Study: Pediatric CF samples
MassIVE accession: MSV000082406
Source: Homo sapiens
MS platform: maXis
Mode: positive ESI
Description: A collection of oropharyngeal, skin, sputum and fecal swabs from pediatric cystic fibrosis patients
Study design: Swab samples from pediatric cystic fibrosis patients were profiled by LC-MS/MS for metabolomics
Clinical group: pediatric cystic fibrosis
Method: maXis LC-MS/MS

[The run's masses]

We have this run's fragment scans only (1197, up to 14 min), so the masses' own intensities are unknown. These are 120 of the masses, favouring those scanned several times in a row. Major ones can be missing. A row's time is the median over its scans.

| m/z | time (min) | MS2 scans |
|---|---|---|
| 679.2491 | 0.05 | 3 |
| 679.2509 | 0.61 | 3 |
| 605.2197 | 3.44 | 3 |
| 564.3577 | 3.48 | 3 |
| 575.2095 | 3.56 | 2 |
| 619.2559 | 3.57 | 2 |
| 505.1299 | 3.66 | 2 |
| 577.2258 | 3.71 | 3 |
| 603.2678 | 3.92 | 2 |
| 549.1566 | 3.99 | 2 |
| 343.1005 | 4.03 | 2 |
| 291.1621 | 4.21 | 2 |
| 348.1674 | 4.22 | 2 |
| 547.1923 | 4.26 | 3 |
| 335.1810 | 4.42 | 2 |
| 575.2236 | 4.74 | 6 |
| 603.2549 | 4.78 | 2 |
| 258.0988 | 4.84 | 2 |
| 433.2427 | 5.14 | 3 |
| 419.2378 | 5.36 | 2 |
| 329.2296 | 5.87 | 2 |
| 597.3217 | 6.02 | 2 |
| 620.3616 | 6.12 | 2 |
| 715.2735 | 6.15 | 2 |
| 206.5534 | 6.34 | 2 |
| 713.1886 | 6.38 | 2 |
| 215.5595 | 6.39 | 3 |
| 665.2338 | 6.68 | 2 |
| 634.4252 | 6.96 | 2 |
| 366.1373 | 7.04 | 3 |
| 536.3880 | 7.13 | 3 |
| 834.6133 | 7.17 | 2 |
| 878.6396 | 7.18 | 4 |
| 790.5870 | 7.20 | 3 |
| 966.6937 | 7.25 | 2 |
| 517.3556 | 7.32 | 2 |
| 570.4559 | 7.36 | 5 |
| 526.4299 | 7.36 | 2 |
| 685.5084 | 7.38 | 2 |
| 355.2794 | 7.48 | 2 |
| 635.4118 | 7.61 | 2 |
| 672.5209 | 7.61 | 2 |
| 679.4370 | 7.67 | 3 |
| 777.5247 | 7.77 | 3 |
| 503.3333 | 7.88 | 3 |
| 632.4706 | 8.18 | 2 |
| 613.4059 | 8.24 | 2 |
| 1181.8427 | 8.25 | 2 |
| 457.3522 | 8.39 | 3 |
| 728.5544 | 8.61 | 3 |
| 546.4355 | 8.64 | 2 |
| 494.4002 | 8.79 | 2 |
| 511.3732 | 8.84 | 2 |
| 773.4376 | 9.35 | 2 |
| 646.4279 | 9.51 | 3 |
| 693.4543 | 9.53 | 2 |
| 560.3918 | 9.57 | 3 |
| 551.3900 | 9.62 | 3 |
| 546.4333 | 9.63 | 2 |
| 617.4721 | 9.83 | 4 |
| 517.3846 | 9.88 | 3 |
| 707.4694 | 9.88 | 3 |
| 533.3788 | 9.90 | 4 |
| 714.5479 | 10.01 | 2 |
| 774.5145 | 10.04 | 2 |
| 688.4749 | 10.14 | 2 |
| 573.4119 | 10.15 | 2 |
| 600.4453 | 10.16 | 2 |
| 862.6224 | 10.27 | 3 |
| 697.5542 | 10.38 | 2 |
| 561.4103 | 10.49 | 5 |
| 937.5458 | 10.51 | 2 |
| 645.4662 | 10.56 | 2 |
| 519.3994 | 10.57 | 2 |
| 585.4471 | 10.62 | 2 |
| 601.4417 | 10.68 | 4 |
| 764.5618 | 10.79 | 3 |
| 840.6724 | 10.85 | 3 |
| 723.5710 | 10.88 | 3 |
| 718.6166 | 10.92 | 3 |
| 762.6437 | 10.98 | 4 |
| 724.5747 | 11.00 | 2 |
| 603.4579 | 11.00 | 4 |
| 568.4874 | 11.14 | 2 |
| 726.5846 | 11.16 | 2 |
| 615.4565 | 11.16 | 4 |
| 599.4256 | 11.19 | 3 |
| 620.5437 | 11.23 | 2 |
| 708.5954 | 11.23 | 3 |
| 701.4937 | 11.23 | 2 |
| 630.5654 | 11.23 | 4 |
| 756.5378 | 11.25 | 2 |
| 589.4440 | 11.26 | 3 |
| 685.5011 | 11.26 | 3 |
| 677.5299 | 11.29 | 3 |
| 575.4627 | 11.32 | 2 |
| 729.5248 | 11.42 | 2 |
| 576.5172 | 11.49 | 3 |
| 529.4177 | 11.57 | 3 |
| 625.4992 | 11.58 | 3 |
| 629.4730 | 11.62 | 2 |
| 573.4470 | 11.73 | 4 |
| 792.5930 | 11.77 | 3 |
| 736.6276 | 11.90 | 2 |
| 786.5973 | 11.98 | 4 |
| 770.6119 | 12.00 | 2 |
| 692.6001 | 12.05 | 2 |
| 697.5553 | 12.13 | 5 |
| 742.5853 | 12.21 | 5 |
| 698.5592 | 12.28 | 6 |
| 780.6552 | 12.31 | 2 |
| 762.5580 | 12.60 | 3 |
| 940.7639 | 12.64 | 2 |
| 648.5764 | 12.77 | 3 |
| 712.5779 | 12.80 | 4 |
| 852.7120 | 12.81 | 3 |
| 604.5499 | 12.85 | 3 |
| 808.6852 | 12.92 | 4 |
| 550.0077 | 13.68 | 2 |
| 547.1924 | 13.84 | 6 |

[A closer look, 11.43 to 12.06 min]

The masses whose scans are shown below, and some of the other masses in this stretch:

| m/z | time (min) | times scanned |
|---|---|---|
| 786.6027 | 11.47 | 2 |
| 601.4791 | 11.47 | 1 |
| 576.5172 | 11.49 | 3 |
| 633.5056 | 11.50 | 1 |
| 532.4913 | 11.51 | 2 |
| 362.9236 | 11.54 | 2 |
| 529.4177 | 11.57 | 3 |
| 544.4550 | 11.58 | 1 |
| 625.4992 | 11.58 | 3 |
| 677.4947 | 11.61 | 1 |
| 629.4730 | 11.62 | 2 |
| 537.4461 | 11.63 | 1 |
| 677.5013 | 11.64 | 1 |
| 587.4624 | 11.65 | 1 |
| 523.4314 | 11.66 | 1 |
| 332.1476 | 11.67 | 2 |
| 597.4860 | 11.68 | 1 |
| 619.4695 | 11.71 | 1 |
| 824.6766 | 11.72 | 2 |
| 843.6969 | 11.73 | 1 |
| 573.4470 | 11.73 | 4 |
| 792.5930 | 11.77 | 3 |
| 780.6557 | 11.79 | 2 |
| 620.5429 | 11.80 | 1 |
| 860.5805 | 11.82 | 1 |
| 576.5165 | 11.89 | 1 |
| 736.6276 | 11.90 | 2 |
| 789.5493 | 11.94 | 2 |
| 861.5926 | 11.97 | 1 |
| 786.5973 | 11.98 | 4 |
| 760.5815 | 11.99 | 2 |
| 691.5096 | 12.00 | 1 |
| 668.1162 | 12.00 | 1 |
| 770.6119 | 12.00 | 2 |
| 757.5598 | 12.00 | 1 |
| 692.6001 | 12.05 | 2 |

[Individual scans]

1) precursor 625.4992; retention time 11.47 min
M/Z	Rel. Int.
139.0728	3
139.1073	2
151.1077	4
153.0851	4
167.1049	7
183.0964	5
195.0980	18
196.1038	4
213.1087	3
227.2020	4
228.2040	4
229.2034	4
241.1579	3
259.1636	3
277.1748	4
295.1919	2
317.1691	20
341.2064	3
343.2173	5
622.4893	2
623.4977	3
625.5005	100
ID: Ion formula probably C35H70NaO7+. This ion alone may not settle the call.

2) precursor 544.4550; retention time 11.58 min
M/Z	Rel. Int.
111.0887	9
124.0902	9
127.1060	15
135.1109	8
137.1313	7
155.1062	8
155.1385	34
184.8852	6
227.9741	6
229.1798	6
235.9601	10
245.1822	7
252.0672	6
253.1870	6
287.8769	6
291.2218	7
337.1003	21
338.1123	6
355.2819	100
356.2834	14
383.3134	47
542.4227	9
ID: Likely formula C31H58O6 ([M+NH4]+, ion C31H62NO6+). (p = 1.00).
Peak assignments: 383.3134 C23H43O4+ (C8H19NO2 lost); 355.2819 C21H39O4+ (C10H23NO2 lost); 229.1798 C13H25O3+; 155.1062 C9H15O2+; 137.1313 C10H17+

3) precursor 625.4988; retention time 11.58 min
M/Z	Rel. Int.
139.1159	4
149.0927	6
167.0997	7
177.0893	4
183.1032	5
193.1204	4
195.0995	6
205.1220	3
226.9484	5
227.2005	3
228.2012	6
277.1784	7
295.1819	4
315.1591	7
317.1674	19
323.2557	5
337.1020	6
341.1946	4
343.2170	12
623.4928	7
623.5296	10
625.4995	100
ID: Ion formula probably C35H70NaO7+. This ion alone may not settle the call.

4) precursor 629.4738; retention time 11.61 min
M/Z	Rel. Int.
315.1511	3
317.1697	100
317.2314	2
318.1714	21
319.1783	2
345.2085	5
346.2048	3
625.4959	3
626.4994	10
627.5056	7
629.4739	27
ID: Ion formula probably C39H65O6+. This scan alone may not settle the call. Some main peaks are unassigned, so the spectrum may be mixed.

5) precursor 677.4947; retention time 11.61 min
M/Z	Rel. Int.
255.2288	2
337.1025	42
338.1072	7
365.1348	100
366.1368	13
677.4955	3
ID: Formula candidates: C38H70NaO8+, score 0.31. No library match.

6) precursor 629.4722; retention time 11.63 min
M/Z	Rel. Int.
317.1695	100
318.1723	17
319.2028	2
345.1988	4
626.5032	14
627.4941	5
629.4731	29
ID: Ion formula probably C39H65O6+. This scan alone may not settle the call. Some main peaks are unassigned, so the spectrum may be mixed.

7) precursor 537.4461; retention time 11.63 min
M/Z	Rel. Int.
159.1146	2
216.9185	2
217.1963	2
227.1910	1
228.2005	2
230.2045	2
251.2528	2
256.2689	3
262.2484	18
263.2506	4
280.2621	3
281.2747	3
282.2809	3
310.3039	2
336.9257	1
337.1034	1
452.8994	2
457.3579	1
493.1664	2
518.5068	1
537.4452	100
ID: Ion formula probably C31H62NaO5+. This ion alone may not settle the call.

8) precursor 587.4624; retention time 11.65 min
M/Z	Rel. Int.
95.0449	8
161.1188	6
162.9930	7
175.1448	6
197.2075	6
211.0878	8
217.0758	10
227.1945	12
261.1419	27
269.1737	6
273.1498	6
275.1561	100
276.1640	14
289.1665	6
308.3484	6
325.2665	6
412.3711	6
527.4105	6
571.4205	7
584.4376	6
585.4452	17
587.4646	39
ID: Ion formula probably C37H63O5+. This scan alone may not settle the call. Some main peaks are unassigned, so the spectrum may be mixed.

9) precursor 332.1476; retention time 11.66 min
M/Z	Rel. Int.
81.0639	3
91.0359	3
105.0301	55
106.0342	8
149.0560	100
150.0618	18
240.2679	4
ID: The ion is C18H22NO5+. This scan alone may not settle the call. Some main peaks are unassigned, so the spectrum may be mixed.

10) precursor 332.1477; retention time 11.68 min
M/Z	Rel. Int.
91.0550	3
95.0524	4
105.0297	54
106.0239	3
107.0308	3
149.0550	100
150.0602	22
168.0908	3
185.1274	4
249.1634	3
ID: The ion is C18H22NO5+. This scan alone may not settle the call. Some main peaks are unassigned, so the spectrum may be mixed.

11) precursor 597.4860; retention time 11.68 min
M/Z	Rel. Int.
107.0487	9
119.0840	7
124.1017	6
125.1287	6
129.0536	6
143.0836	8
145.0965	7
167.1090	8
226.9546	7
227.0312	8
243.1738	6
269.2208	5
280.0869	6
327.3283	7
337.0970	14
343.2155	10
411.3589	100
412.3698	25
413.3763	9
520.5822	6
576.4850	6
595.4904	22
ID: Ion formula probably C39H65O4+. (p = 0.58).
Peak assignments: 413.3763 C29H49O+ (C10H16O3 lost); 412.3698 C29H48O+•; 411.3589 C29H47O+ (C10H18O3 lost); 243.1738 C17H23O+; 129.0536 C6H9O3+; 107.0487 C7H7O+

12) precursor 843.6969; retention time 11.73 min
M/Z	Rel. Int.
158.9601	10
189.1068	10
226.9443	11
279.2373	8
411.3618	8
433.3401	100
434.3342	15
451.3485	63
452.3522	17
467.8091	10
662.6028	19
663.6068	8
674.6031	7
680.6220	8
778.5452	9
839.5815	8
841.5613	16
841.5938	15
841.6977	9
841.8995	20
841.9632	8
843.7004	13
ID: Ion formula probably C58H92NaO2+. This scan alone may not settle the call.

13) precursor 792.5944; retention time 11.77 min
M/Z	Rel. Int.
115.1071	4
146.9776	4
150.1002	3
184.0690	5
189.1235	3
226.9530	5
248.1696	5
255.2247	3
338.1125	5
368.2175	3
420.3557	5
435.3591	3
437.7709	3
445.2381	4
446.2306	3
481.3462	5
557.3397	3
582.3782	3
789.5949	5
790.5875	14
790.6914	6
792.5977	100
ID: The ion is C44H83NNaO9+. This ion alone may not settle the call.

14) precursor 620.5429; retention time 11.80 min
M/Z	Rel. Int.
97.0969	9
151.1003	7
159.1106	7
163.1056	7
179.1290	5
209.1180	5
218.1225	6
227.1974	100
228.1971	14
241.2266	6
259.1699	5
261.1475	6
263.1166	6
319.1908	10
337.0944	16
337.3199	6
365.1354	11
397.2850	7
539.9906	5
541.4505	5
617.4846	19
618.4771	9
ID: Ion formula probably C35H74NO7+. This scan alone may not settle the call. Some main peaks are unassigned, so the spectrum may be mixed.

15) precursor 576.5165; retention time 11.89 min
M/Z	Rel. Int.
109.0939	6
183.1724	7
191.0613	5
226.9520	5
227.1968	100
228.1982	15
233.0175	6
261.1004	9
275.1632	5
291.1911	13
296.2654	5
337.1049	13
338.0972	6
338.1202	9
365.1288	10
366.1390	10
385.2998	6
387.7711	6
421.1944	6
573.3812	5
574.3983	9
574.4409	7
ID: Ion formula probably C33H70NO6+. This scan alone may not settle the call. Some main peaks are unassigned, so the spectrum may be mixed.

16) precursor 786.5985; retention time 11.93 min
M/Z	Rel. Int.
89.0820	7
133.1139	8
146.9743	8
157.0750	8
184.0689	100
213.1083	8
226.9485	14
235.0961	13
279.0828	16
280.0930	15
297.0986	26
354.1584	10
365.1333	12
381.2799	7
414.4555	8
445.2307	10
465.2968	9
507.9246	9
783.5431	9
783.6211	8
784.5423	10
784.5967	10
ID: Ion formula probably C44H85NO8P+.

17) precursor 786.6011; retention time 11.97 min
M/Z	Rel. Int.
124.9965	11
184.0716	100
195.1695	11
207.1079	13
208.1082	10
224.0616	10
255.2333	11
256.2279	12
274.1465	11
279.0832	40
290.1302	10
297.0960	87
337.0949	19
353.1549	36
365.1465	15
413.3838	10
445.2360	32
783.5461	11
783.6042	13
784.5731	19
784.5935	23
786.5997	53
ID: Ion formula probably C44H85NO8P+. This scan alone may not settle the call.

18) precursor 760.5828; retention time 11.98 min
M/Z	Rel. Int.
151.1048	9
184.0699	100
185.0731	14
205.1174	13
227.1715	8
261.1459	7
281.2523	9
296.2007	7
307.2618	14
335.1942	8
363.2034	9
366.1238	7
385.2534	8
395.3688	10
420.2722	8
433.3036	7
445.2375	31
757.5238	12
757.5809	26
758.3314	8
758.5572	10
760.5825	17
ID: The ion is C42H83NO8P+.

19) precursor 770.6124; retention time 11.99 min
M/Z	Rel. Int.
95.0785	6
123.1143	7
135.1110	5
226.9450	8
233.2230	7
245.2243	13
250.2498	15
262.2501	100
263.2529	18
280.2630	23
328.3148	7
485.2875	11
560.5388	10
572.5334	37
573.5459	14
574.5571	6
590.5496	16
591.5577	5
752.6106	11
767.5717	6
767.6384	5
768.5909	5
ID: The ion is C44H84NO9+. This scan alone may not settle the call. Some main peaks are unassigned, so the spectrum may be mixed.

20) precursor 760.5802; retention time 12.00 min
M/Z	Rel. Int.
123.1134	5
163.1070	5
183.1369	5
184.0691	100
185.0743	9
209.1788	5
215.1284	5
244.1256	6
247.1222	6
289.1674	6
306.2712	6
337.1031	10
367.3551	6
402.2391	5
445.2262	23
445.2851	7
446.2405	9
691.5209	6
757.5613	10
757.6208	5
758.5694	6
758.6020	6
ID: Ion formula probably C42H83NO8P+.

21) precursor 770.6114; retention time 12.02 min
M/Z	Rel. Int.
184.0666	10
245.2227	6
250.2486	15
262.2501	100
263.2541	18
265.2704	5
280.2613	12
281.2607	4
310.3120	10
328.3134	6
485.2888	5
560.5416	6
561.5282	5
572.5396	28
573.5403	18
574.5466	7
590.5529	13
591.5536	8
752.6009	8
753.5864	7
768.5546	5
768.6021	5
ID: The ion is C44H84NO9+. This scan alone may not settle the call. Some main peaks are unassigned, so the spectrum may be mixed.

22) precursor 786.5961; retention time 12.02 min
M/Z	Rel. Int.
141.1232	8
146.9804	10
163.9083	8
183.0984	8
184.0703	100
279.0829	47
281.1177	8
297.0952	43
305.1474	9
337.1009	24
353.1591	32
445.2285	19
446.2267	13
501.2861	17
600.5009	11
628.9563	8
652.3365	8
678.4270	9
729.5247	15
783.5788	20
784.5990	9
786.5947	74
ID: Ion formula probably C44H85NO8P+.

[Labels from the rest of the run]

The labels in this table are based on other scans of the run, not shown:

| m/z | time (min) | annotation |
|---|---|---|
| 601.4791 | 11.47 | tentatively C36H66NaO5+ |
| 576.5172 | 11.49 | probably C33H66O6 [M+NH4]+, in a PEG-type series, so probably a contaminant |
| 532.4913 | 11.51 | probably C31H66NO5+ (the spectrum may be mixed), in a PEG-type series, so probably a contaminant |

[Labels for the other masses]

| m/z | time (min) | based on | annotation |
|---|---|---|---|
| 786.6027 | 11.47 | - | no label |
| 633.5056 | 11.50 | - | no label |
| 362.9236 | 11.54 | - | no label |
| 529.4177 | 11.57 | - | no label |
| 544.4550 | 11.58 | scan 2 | probably C31H58O6 [M+NH4]+ |
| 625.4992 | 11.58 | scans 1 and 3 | tentatively C35H70NaO7+, in a PEG-type series, so probably a contaminant |
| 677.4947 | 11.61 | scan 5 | no label |
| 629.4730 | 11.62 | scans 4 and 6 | tentatively C39H65O6+ (the spectrum may be mixed) |
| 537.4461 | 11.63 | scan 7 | tentatively C31H62NaO5+, in a PEG-type series, so probably a contaminant |
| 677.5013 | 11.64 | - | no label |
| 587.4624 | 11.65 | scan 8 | tentatively C37H63O5+ (the spectrum may be mixed) |
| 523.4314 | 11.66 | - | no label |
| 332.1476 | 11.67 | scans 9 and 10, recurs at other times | probably C18H22NO5+ (the spectrum may be mixed) (perhaps background, or a peak's tail) |
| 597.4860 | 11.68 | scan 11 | tentatively C39H65O4+ |
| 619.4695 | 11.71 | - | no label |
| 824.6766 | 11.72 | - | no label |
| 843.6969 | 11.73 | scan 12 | tentatively C58H92NaO2+ |
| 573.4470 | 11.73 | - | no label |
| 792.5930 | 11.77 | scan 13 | probably C44H83NNaO9+ |
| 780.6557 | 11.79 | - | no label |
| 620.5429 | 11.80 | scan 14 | tentatively C35H74NO7+ (the spectrum may be mixed), in a PEG-type series, so probably a contaminant |
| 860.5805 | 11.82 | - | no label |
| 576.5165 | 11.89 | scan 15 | tentatively C33H70NO6+ (the spectrum may be mixed), in a PEG-type series, so probably a contaminant |
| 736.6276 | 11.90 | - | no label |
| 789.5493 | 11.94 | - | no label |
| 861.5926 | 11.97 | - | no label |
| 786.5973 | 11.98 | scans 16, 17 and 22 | tentatively C44H85NO8P+ |
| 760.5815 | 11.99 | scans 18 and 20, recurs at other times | probably C42H83NO8P+ (perhaps background, or a peak's tail) |
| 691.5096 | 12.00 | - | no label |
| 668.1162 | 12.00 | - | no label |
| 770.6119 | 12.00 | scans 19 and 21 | probably C44H84NO9+ (the spectrum may be mixed) |
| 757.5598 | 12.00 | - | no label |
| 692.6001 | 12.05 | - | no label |